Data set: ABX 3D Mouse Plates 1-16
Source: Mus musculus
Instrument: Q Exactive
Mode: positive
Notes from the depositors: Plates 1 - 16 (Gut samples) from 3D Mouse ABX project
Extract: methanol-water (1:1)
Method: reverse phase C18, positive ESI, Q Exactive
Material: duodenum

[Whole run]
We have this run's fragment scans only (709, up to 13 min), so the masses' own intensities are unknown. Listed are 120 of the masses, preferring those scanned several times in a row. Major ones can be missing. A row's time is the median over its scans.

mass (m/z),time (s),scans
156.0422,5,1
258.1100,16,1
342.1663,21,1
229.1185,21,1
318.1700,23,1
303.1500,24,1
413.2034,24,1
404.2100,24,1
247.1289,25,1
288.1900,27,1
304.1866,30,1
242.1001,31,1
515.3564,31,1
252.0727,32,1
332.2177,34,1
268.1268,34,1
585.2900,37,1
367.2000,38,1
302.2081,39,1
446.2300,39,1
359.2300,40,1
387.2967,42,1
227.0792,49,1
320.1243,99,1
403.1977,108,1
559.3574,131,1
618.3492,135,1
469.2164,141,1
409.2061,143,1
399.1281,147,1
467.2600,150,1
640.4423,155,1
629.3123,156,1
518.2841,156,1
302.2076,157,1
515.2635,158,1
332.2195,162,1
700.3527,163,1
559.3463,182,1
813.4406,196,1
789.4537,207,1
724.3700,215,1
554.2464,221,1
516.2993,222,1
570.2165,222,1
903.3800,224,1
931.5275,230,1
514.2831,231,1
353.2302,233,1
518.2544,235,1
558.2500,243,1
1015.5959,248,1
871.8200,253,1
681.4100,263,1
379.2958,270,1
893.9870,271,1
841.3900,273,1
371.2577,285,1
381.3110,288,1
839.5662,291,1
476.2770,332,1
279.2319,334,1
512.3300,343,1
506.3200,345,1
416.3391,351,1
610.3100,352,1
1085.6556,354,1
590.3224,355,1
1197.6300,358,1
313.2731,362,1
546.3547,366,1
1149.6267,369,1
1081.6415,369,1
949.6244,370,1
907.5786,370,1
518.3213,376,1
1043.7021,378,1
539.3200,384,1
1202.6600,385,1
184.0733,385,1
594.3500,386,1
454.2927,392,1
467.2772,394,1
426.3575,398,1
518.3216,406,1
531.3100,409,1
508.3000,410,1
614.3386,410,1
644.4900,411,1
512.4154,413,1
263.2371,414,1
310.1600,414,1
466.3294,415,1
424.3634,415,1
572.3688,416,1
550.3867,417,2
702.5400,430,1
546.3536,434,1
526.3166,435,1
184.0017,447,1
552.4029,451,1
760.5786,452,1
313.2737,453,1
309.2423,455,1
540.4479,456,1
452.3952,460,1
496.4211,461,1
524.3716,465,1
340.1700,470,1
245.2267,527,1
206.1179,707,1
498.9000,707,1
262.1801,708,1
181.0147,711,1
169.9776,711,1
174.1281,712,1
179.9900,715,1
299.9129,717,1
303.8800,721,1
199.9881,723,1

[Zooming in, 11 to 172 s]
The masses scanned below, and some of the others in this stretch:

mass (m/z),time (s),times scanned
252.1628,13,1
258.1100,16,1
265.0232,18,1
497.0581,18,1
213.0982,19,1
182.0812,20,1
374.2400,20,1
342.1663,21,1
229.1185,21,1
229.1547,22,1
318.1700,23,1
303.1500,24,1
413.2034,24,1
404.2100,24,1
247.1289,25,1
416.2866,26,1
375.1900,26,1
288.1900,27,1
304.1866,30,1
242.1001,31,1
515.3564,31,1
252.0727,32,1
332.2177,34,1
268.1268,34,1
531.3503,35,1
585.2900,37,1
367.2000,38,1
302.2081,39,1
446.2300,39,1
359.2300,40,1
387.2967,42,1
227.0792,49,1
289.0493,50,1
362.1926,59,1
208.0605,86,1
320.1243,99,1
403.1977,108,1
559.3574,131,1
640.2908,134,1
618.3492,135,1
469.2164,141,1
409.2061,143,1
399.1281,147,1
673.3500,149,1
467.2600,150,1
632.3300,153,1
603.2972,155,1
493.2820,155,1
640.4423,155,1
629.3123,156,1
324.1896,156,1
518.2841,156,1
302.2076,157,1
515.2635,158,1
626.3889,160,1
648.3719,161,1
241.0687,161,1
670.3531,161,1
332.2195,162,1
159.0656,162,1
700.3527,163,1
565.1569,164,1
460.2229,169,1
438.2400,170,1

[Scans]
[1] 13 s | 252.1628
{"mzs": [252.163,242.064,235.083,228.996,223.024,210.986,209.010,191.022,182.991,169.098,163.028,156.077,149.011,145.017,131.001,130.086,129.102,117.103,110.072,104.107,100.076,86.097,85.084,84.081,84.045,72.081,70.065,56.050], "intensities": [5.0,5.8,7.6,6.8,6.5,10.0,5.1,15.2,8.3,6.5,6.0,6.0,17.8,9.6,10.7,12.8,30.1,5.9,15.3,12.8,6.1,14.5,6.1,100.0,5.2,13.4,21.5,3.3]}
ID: Small ions: 104.107 C5H14NO+, 86.097 C5H12N+, 72.081 C4H10N+.

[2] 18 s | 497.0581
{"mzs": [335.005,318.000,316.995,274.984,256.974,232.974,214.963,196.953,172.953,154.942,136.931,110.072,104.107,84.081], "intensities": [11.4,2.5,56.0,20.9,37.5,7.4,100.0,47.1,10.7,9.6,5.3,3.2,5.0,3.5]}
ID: Reads as inorganic or metal-containing ion.

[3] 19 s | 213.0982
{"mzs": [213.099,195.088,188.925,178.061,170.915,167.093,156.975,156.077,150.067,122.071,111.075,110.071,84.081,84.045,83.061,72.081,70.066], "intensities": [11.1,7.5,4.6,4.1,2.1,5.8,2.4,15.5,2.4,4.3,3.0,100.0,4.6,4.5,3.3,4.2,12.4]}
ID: [M+H]+ of C8H12N4O3; probably Gly-his, NCC(=O)NC(Cc1cnc[nH]1)C(=O)O or a near isomer. Class: Carboxylic acids and derivatives.
Peaks: 70.066 C4H8N+ | 72.081 C4H10N+ | 84.045 C4H6NO+ | 84.081 C5H10N+ | 110.071 C5H8N3+ | 122.071 C6H8N3+ | 156.077 C6H10N3O2+ | 167.093 C7H11N4O+ | 178.061 C8H8N3O2+ | 195.088 C8H11N4O2+ | 213.099 precursor

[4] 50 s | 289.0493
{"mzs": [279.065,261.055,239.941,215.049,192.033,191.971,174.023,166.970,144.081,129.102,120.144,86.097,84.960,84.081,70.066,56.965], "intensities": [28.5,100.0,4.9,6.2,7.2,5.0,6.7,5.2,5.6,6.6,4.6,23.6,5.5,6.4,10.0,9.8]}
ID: Mass differences fit CO to 261.055. Small ions: 144.081 C10H10N+, 86.097 C5H12N+, 84.081 C5H10N+, 70.066 C4H8N+. Possible markers: 86.097 (leucine or isoleucine immonium). Formula candidates: C10H13N2O6S+, score 0.24.

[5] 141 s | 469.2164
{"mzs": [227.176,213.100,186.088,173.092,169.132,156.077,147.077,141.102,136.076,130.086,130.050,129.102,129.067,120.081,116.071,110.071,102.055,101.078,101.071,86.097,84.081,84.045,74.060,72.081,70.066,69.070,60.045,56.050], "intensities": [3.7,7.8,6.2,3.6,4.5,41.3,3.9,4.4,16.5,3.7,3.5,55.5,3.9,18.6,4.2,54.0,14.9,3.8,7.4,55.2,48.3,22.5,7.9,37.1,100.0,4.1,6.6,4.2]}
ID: Small ions: 136.076 C8H10NO+, 129.102 C6H13N2O+, 120.081 C8H10N+, 110.071 C5H8N3+, 102.055 C4H8NO2+, 101.071 C4H9N2O+, 86.097 C5H12N+, 84.081 C5H10N+, 84.045 C4H6NO+, 74.060 C3H8NO+, 72.081 C4H10N+, 70.066 C4H8N+, 60.045 C2H6NO+. Possible markers: 136.076 (tyrosine immonium), 120.081 (phenylalanine immonium), 110.071 (histidine immonium).

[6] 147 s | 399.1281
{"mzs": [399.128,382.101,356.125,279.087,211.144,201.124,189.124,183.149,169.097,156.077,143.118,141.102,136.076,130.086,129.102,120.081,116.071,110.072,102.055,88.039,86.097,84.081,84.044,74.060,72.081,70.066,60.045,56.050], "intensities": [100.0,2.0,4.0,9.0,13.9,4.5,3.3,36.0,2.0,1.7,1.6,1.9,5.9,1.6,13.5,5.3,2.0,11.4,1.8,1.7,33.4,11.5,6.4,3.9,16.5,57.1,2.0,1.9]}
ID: [M+Na]+ of C17H20N4O6, probably Riboflavin, Cc1cc2nc3c(=O)[nH]c(=O)nc-3n(CC(O)C(O)C(O)CO)c2cc1C.
Peaks: 70.066 C4H8N+ | 72.081 C4H10N+ | 74.060 C3H8NO+ | 84.044 C4H6NO+ | 84.081 C5H10N+ | 86.097 C5H12N+ | 110.072 C5H8N3+ | 120.081 C8H10N+ | 129.102 C6H13N2O+ | 136.076 C8H10NO+ | 201.124 C9H17N2O3+ | 399.128 precursor
Candidates for C17H20N4O6 [M+Na]+, with the chance of each: Riboflavin, Cc1cc2nc3c(=O)[nH]c(=O)nc-3n(CC(O)C(O)C(O)CO)c2cc1C 0.76 | other 0.24

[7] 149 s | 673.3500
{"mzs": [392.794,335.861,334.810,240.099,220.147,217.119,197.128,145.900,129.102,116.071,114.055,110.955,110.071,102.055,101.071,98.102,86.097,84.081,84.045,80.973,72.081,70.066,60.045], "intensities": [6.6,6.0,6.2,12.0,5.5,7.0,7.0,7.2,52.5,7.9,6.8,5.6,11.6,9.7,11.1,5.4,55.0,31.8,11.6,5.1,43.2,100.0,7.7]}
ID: Best ion formula, uncertain: C28H49N8O11+. This scan alone may not settle the call.
Peaks: 60.045 C2H6NO+ | 70.066 C4H8N+ | 72.081 C4H10N+ | 84.045 C4H6NO+ | 84.081 C5H10N+ | 86.097 C5H12N+ | 101.071 C4H9N2O+ | 102.055 C4H8NO2+ | 110.071 C5H8N3+ | 114.055 C5H8NO2+ | 116.071 C5H10NO2+ | 129.102 C6H13N2O+ | 197.128 C10H17N2O2+

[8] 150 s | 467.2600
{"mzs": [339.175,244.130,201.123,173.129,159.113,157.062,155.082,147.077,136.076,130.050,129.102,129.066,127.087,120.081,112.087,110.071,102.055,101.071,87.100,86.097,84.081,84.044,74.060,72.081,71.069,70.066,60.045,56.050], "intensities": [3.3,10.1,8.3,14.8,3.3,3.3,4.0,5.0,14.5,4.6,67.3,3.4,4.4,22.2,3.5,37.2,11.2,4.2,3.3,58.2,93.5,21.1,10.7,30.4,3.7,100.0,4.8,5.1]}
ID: Formula candidates: C21H35N6O6+, score 0.57; C20H39N2O10+, score 0.43. The first would be C21H34N6O6 as [M+H]+. Assuming C21H35N6O6+: fragment formulas: 244.130 C10H18N3O4+, 201.123 C9H17N2O3+, 173.129 C8H17N2O2+, 155.082 C7H11N2O2+, 147.077 C5H11N2O3+, 136.076 C8H10NO+, 130.050 C5H8NO3+, 129.102 C6H13N2O+, 127.087 C6H11N2O+, 120.081 C8H10N+, 110.071 C5H8N3+, 102.055 C4H8NO2+, 101.071 C4H9N2O+, 86.097 C5H12N+, 84.081 C5H10N+, 84.044 C4H6NO+, 74.060 C3H8NO+, 72.081 C4H10N+, 70.066 C4H8N+, 60.045 C2H6NO+, 56.050 C3H6N+.

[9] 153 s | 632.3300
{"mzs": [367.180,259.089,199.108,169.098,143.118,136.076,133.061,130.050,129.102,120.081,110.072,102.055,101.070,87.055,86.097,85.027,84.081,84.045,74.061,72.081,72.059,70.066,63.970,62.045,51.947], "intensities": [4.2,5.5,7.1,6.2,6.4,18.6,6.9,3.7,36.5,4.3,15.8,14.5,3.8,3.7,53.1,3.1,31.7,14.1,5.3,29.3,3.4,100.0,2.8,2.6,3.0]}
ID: Small ions: 169.098 C8H13N2O2+, 143.118 C7H15N2O+, 136.076 C8H10NO+, 129.102 C6H13N2O+, 102.055 C4H8NO2+, 86.097 C5H12N+, 84.081 C5H10N+, 84.045 C4H6NO+, 74.061 C3H8NO+, 72.081 C4H10N+, 70.066 C4H8N+. Possible markers: 136.076 (tyrosine immonium), 86.097 (leucine or isoleucine immonium), 84.081 (lysine or pipecolate immonium).

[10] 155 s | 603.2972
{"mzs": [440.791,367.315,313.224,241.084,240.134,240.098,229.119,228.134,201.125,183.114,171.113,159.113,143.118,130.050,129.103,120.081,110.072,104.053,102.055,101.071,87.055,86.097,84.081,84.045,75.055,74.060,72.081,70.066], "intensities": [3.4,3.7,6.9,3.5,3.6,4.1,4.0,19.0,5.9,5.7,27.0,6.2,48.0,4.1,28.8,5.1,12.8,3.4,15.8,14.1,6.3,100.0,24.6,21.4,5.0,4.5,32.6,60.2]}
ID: Best ion formula, uncertain: C25H43N6O11+.
Peaks: 70.066 C4H8N+ | 72.081 C4H10N+ | 74.060 C3H8NO+ | 75.055 C2H7N2O+ | 84.045 C4H6NO+ | 84.081 C5H10N+ | 86.097 C5H12N+ | 87.055 C3H7N2O+ | 101.071 C4H9N2O+ | 102.055 C4H8NO2+ | 110.072 C5H8N3+ | 120.081 C8H10N+ | 129.103 C6H13N2O+ | 130.050 C5H8NO3+ | 143.118 C7H15N2O+ | 159.113 C7H15N2O2+ | 171.113 C8H15N2O2+ | 183.114 C9H15N2O2+ | 201.125 C9H17N2O3+ | 228.134 C10H18N3O3+ | 240.098 C10H14N3O4+ | 313.224 C15H29N4O3+

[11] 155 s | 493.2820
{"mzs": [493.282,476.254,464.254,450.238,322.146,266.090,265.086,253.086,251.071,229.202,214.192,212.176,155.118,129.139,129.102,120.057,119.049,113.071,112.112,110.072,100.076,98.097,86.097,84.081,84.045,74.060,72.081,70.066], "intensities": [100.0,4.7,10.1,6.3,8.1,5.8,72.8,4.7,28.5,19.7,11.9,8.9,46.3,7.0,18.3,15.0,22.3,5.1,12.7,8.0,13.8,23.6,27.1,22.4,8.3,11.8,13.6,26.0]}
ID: [M+H]+ of C28H36N4O4; a weak lead is O=C1C2c3cc(ccc3OC2c2ccc(O)cc2)C2CC(O)=NCCCN1CCCCNCCCN2 or something close to it.
Peaks: 70.066 C4H8N+ | 72.081 C4H10N+ | 74.060 C3H8NO+ | 84.045 C4H6NO+ | 84.081 C5H10N+ | 86.097 C5H12N+ | 98.097 C6H12N+ | 100.076 C5H10NO+ | 110.072 C5H8N3+ | 112.112 C7H14N+ | 113.071 C5H9N2O+ | 119.049 C8H7O+ | 120.057 C8H8O+• | 129.102 C6H13N2O+ | 129.139 C7H17N2+ | 155.118 C8H15N2O+ | 212.176 C11H22N3O+ | 214.192 C11H24N3O+ | 229.202 C11H25N4O+ | 251.071 C16H11O3+ | 253.086 C16H13O3+ | 265.086 C17H13O3+ | 322.146 C20H20NO3+ | 450.238 C26H32N3O4+ | 464.254 C27H34N3O4+ | 476.254 C28H34N3O4+ | 493.282 precursor
Candidates for C28H36N4O4 [M+H]+, with the chance of each: O=C1C2c3cc(ccc3OC2c2ccc(O)cc2)C2CC(O)=NCCCN1CCCCNCCCN2 0.35 | O=C1CC2NCCCNCCCCN(CCCN1)C(=O)C=Cc1ccc(O)c(c1)Oc1ccc2cc1 0.12 | O=C1CC2NCCCNCCCCN(CCCN1)C(=O)C1c3c(cccc32)OC1c1ccc(O)cc1 0.11 | O=C1CC2NCCCCNCCCN(CCCN1)C(=O)C1c3cc2ccc3OC1c1ccc(O)cc1 0.06 | other 0.36

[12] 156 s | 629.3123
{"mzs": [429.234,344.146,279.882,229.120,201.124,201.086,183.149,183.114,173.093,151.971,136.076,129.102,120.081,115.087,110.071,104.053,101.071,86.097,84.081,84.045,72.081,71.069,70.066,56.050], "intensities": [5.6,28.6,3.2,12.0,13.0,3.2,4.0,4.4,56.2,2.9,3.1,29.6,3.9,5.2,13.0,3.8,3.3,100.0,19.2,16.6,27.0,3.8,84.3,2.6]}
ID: C27H45N6O11+; most likely C27H44N6O11 as [M+H]+. No structure assigned. Class: Polypeptides.
Peaks: 70.066 C4H8N+ | 72.081 C4H10N+ | 84.045 C4H6NO+ | 84.081 C5H10N+ | 86.097 C5H12N+ | 110.071 C5H8N3+ | 115.087 C5H11N2O+ | 129.102 C6H13N2O+ | 173.093 C7H13N2O3+ | 183.114 C9H15N2O2+ | 201.124 C9H17N2O3+ | 344.146 C14H22N3O7+

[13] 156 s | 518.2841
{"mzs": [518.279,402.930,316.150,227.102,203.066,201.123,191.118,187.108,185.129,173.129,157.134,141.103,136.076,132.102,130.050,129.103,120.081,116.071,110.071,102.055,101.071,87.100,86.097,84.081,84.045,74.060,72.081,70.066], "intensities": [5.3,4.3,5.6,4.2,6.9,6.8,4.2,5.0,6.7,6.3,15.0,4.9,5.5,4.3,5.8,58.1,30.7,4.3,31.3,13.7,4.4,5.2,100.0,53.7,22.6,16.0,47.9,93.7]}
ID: C22H40N5O9+; most likely C22H39N5O9 as [M+H]+. No structure assigned. This scan alone may not settle the call.
Peaks: 70.066 C4H8N+ | 72.081 C4H10N+ | 74.060 C3H8NO+ | 84.045 C4H6NO+ | 84.081 C5H10N+ | 86.097 C5H12N+ | 101.071 C4H9N2O+ | 102.055 C4H8NO2+ | 110.071 C5H8N3+ | 116.071 C5H10NO2+ | 120.081 C8H10N+ | 129.103 C6H13N2O+ | 130.050 C5H8NO3+ | 132.102 C6H14NO2+ | 136.076 C8H10NO+ | 141.103 C7H13N2O+ | 157.134 C8H17N2O+ | 173.129 C8H17N2O2+ | 185.129 C9H17N2O2+ | 187.108 C8H15N2O3+ | 191.118 C11H15N2O+ | 201.123 C9H17N2O3+ | 203.066 C7H11N2O5+ | 227.102 C10H15N2O4+ | 316.150 C13H22N3O6+ | 518.279 precursor

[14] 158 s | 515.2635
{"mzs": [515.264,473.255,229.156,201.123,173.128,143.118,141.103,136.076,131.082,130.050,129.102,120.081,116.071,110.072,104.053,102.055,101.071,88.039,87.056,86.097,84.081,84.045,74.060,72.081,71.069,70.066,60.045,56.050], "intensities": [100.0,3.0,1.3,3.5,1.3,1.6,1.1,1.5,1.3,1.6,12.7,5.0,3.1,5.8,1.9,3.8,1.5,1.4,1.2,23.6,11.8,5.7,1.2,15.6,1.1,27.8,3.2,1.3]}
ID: Appears at about the same time as scan 11, and the two masses fit one molecule, C28H36N4O4, as [M+H]+ there and [M+Na]+ here. That would make the ion C28H36N4NaO4+.
Peaks: 56.050 C3H6N+ | 60.045 C2H6NO+ | 70.066 C4H8N+ | 72.081 C4H10N+ | 74.060 C3H8NO+ | 84.045 C4H6NO+ | 84.081 C5H10N+ | 86.097 C5H12N+ | 87.056 C3H7N2O+ | 88.039 C3H6NO2+ | 101.071 C4H9N2O+ | 102.055 C4H8NO2+ | 110.072 C5H8N3+ | 116.071 C5H10NO2+ | 120.081 C8H10N+ | 129.102 C6H13N2O+ | 130.050 C5H8NO3+ | 131.082 C5H11N2O2+ | 136.076 C8H10NO+ | 141.103 C7H13N2O+ | 143.118 C7H15N2O+ | 173.128 C8H17N2O2+ | 201.123 C9H17N2O3+ | 515.264 precursor

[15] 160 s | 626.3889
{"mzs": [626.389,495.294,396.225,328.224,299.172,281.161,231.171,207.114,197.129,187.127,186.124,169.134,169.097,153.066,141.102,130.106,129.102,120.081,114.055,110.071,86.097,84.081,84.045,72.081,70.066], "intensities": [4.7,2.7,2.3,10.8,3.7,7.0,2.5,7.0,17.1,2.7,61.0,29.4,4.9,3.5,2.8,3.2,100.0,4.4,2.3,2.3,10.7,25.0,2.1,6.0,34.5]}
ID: Best ion formula, uncertain: C29H52N7O8+.
Peaks: 70.066 C4H8N+ | 72.081 C4H10N+ | 84.081 C5H10N+ | 86.097 C5H12N+ | 120.081 C8H10N+ | 129.102 C6H13N2O+ | 169.097 C8H13N2O2+ | 169.134 C9H17N2O+ | 186.124 C8H16N3O2+ | 197.129 C10H17N2O2+ | 207.114 C11H15N2O2+ | 626.389 precursor

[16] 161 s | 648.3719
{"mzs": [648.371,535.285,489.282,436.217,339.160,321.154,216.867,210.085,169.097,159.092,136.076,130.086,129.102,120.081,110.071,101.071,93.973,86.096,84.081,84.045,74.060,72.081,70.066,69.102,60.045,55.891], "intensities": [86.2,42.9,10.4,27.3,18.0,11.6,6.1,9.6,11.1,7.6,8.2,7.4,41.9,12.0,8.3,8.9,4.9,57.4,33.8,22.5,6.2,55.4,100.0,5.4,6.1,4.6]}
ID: Best ion formula, uncertain: C29H51N7NaO8+. Another ion of the same compound would help confirm this.
Peaks: 60.045 C2H6NO+ | 70.066 C4H8N+ | 72.081 C4H10N+ | 74.060 C3H8NO+ | 84.045 C4H6NO+ | 84.081 C5H10N+ | 86.096 C5H12N+ | 101.071 C4H9N2O+ | 110.071 C5H8N3+ | 120.081 C8H10N+ | 129.102 C6H13N2O+ | 130.086 C6H12NO2+ | 136.076 C8H10NO+ | 159.092 C10H11N2+ | 169.097 C8H13N2O2+ | 210.085 C7H13N3NaO3+ | 535.285 C23H40N6NaO7+ | 648.371 precursor

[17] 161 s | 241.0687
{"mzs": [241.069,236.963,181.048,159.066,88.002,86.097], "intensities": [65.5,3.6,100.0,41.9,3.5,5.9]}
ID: [M+Na]+ of C9H14O6; best candidate, uncertain: triacetin, CC(=O)OCC(COC(C)=O)OC(C)=O.
Peaks: 159.066 C7H11O4+ | 181.048 C7H10NaO4+ | 241.069 precursor
Candidates for C9H14O6 [M+Na]+, with the chance of each: triacetin, CC(=O)OCC(COC(C)=O)OC(C)=O 0.59 | dimethyl 3-acetyloxypentanedioate, COC(=O)CC(CC(=O)OC)OC(C)=O 0.05 | other 0.36

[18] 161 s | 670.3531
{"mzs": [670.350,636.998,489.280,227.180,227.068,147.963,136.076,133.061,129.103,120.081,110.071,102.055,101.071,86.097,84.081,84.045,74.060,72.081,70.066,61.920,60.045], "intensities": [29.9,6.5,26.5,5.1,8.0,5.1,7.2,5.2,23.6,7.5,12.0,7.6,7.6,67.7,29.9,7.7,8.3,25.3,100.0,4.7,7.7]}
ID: Small ions: 136.076 C8H10NO+, 129.103 C6H13N2O+, 120.081 C8H10N+, 110.071 C5H8N3+, 102.055 C4H8NO2+, 101.071 C4H9N2O+, 86.097 C5H12N+, 84.081 C5H10N+, 84.045 C4H6NO+, 74.060 C3H8NO+, 72.081 C4H10N+, 70.066 C4H8N+. Possible markers: 86.097 (leucine or isoleucine immonium), 84.081 (lysine or pipecolate immonium), 70.066 (proline immonium).

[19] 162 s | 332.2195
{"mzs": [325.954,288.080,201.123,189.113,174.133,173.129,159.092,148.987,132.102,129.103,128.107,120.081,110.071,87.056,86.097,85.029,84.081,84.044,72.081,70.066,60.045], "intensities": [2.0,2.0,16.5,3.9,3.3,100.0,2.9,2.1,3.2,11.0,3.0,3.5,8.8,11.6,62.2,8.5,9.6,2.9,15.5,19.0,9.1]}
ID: C15H30N3O5+; most likely C15H29N3O5 as [M+H]+. No structure assigned. Class: Carboxylic acids and derivatives.
Peaks: 60.045 C2H6NO+ | 70.066 C4H8N+ | 72.081 C4H10N+ | 84.081 C5H10N+ | 85.029 C4H5O2+ | 86.097 C5H12N+ | 87.056 C3H7N2O+ | 110.071 C5H8N3+ | 129.103 C6H13N2O+ | 173.129 C8H17N2O2+ | 201.123 C9H17N2O3+
Candidates for C15H29N3O5 [M+H]+, with the chance of each: Ser-Ile-Ile, CCC(C)C(NC(=O)C(NC(=O)C(N)CO)C(C)CC)C(=O)O 0.16 | Ser-Ile-Leu, CCC(C)C(NC(=O)C(N)CO)C(=O)NC(CC(C)C)C(=O)O 0.10 | Ser-Leu-Leu, CC(C)CC(NC(=O)C(CC(C)C)NC(=O)C(N)CO)C(=O)O 0.04 | Ser-Leu-Ile, CCC(C)C(NC(=O)C(CC(C)C)NC(=O)C(N)CO)C(=O)O 0.04 | other 0.66

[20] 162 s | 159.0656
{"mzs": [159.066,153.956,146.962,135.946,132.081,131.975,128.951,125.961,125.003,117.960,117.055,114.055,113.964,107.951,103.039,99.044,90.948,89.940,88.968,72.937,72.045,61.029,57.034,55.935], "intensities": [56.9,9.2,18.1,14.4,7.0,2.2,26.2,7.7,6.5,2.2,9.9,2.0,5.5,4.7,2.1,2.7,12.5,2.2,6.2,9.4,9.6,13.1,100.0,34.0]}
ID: Best ion formula, uncertain: C7H11O4+.
Peaks: 57.034 C3H5O+ | 61.029 C2H5O2+ | 117.055 C5H9O3+ | 159.066 precursor
Candidates, with the chance of each: Glyceryl diacetate, CC(=O)OCC(CO)OC(C)=O as [M+H-H2O]+ 0.28 | (3-acetyloxy-2-hydroxypropyl) acetate, CC(=O)OCC(O)COC(C)=O as [M+H-H2O]+ 0.06 | 2-acetyloxyprop-1-enyl acetate, CC(=O)OC=C(C)OC(C)=O as [M+H]+ 0.03 | other 0.63

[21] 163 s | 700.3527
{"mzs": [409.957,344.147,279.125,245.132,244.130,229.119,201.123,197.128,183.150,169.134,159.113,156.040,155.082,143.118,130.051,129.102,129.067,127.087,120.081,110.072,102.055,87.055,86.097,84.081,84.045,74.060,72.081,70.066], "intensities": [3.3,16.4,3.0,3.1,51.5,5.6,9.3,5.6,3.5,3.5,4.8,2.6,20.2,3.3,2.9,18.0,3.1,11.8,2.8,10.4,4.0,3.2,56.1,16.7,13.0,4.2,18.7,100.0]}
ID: Best ion formula, uncertain: C30H50N7O12+.
Peaks: 70.066 C4H8N+ | 72.081 C4H10N+ | 74.060 C3H8NO+ | 84.045 C4H6NO+ | 84.081 C5H10N+ | 86.097 C5H12N+ | 102.055 C4H8NO2+ | 110.072 C5H8N3+ | 127.087 C6H11N2O+ | 129.102 C6H13N2O+ | 155.082 C7H11N2O2+ | 159.113 C7H15N2O2+ | 197.128 C10H17N2O2+ | 201.123 C9H17N2O3+ | 244.130 C10H18N3O4+

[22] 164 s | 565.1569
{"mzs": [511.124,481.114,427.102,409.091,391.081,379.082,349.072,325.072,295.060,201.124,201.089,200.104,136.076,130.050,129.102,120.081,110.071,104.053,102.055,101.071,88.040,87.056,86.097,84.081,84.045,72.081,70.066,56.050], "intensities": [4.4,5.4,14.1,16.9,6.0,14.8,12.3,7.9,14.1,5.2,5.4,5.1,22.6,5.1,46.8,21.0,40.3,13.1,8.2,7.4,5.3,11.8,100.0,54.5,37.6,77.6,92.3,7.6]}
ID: Small ions: 136.076 C8H10NO+, 130.050 C5H8NO3+, 129.102 C6H13N2O+, 120.081 C8H10N+, 110.071 C5H8N3+, 102.055 C4H8NO2+, 101.071 C4H9N2O+, 88.040 C3H6NO2+, 87.056 C3H7N2O+, 86.097 C5H12N+, 84.081 C5H10N+, 84.045 C4H6NO+, 72.081 C4H10N+, 70.066 C4H8N+, 56.050 C3H6N+. Possible markers: 136.076 (tyrosine immonium), 120.081 (phenylalanine immonium), 110.071 (histidine immonium).

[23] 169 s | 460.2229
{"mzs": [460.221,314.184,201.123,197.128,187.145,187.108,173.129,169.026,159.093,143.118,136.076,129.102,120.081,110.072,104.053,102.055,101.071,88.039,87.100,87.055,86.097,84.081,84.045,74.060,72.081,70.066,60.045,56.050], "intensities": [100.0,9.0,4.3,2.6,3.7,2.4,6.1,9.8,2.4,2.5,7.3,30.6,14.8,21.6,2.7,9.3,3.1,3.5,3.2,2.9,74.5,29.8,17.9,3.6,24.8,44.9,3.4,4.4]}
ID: C25H31N3NaO4+; most likely C25H31N3O4 as [M+Na]+. No structure assigned.
Peaks: 56.050 C3H6N+ | 60.045 C2H6NO+ | 70.066 C4H8N+ | 72.081 C4H10N+ | 74.060 C3H8NO+ | 84.045 C4H6NO+ | 84.081 C5H10N+ | 86.097 C5H12N+ | 88.039 C3H6NO2+ | 101.071 C4H9N2O+ | 102.055 C4H8NO2+ | 110.072 C5H8N3+ | 120.081 C8H10N+ | 129.102 C6H13N2O+ | 136.076 C8H10NO+ | 169.026 C9H6NaO2+ | 173.129 C8H17N2O2+ | 187.145 C9H19N2O2+ | 201.123 C9H17N2O3+ | 314.184 C16H25N3NaO2+ | 460.221 precursor
Candidates for C25H31N3O4 [M+Na]+, with the chance of each: Dicoumaroyl Spermidine, O=C(C=Cc1ccc(O)cc1)NCCCCNCCCNC(=O)C=Cc1ccc(O)cc1 0.14 | O=C1CC(c2ccc(O)cc2)NCCCN(C(=O)C=Cc2ccc(O)cc2)CCCCN1 0.13 | Lunarine, O=C1CCC23C=CC(=O)NCCCCNCCCNC(=O)C=Cc4ccc(c2c4)OC3C1 0.08 | other 0.65

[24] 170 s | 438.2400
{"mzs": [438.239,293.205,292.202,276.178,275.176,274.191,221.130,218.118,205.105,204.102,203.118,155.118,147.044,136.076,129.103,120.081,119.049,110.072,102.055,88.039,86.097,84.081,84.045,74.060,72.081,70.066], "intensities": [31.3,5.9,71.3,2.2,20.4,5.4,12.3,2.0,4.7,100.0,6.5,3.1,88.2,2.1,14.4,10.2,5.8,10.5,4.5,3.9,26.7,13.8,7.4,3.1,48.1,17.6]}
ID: Elutes with scan 23, and the two masses fit one molecule, C25H31N3O4, as [M+Na]+ there and [M+H]+ here. [M+H]+ of C25H31N3O4. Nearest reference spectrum Dicoumaroyl Spermidine, O=C(C=Cc1ccc(O)cc1)NCCCCNCCCNC(=O)C=Cc1ccc(O)cc1; the fit is partial, so an isomer is as likely. (Benzene and substituted derivatives).
Peaks: 72.081 C4H10N+ | 119.049 C8H7O+ | 147.044 C9H7O2+ | 203.118 C12H15N2O+ | 204.102 C12H14NO2+ | 221.130 C12H17N2O2+ | 274.191 C16H24N3O+ | 275.176 C16H23N2O2+ | 292.202 C16H26N3O2+ | 438.239 precursor

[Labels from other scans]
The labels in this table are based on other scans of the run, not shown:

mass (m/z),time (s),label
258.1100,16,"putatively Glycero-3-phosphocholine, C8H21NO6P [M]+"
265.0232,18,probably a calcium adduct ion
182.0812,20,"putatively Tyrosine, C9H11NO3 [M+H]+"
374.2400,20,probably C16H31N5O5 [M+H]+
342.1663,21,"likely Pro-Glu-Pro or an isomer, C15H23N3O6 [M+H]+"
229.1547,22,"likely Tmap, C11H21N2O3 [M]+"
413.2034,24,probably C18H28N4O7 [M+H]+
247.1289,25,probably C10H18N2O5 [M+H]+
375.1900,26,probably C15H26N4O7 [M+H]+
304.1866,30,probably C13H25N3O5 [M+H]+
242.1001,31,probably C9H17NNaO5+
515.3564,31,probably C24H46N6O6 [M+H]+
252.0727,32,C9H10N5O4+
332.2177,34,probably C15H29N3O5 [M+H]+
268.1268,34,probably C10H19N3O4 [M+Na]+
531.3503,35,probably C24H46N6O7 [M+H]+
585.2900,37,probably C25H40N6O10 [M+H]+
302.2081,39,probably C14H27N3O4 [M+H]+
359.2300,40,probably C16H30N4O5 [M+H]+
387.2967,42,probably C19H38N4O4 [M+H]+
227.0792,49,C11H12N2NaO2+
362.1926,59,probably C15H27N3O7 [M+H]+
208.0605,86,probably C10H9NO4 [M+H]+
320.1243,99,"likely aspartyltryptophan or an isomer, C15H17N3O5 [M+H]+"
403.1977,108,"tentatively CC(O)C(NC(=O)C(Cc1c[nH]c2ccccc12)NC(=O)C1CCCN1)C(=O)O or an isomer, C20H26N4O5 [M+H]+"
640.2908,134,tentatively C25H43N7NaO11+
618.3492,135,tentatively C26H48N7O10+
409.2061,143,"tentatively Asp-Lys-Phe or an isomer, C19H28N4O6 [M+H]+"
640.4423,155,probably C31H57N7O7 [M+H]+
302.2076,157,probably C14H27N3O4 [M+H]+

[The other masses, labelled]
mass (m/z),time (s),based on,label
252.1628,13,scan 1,unknown
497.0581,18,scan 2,probably an inorganic or metal-containing ion
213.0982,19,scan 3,"likely Gly-his or an isomer, C8H12N4O3 [M+H]+"
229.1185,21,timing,probably [M+H-H2O]+ of the molecule that gives 247.1289 (C10H18N2O5)
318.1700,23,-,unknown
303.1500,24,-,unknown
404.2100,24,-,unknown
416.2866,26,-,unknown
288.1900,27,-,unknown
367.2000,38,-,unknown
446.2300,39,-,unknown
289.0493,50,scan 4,unknown
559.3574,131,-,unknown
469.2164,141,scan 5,unknown
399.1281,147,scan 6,"likely Riboflavin, C17H20N4O6 [M+Na]+"
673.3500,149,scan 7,tentatively C28H49N8O11+
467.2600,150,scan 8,unknown
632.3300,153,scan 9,unknown
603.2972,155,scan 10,tentatively C25H43N6O11+
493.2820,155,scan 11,"tentatively O=C1C2c3cc(ccc3OC2c2ccc(O)cc2)C2CC(O)=NCCCN1CCCCNCCCN2 or an isomer, C28H36N4O4 [M+H]+"
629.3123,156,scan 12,probably C27H44N6O11 [M+H]+
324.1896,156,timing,probably [M+Na]+ of the molecule that gives 302.2076 (C14H27N3O4)
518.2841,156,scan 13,probably C22H39N5O9 [M+H]+
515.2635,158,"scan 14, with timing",probably [M+Na]+ of the molecule that gives 493.2820 (C28H36N4O4)
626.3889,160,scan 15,tentatively C29H52N7O8+
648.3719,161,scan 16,tentatively C29H51N7NaO8+
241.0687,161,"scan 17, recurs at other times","tentatively triacetin, C9H14O6 [M+Na]+ (perhaps background, or a peak's tail)"
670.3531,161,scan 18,unknown
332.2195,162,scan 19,probably C15H29N3O5 [M+H]+
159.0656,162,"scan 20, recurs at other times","tentatively C7H11O4+ (perhaps background, or a peak's tail)"
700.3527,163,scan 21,tentatively C30H50N7O12+
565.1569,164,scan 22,unknown
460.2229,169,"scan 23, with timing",probably [M+Na]+ of the molecule that gives 438.2400 (tentatively Dicoumaroyl Spermidine or an isomer)
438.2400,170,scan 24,"tentatively Dicoumaroyl Spermidine or an isomer, C25H31N3O4 [M+H]+"

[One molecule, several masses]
- At 25 s, 2 masses probably come from one molecule, C10H18N2O5: 247.1289 [M+H]+ and 229.1185 [M+H-H2O]+.
- At 155 s, 2 masses probably come from one molecule, tentatively O=C1C2c3cc(ccc3OC2c2ccc(O)cc2)C2CC(O)=NCCCN1CCCCNCCCN2 or an isomer (C28H36N4O4): 493.2820 [M+H]+ and 515.2635 [M+Na]+.
- At 157 s, 2 masses probably come from one molecule, C14H27N3O4: 302.2076 [M+H]+ and 324.1896 [M+Na]+.
- At 170 s, 2 masses probably come from one molecule, tentatively Dicoumaroyl Spermidine or an isomer (C25H31N3O4): 438.2400 [M+H]+ and 460.2229 [M+Na]+.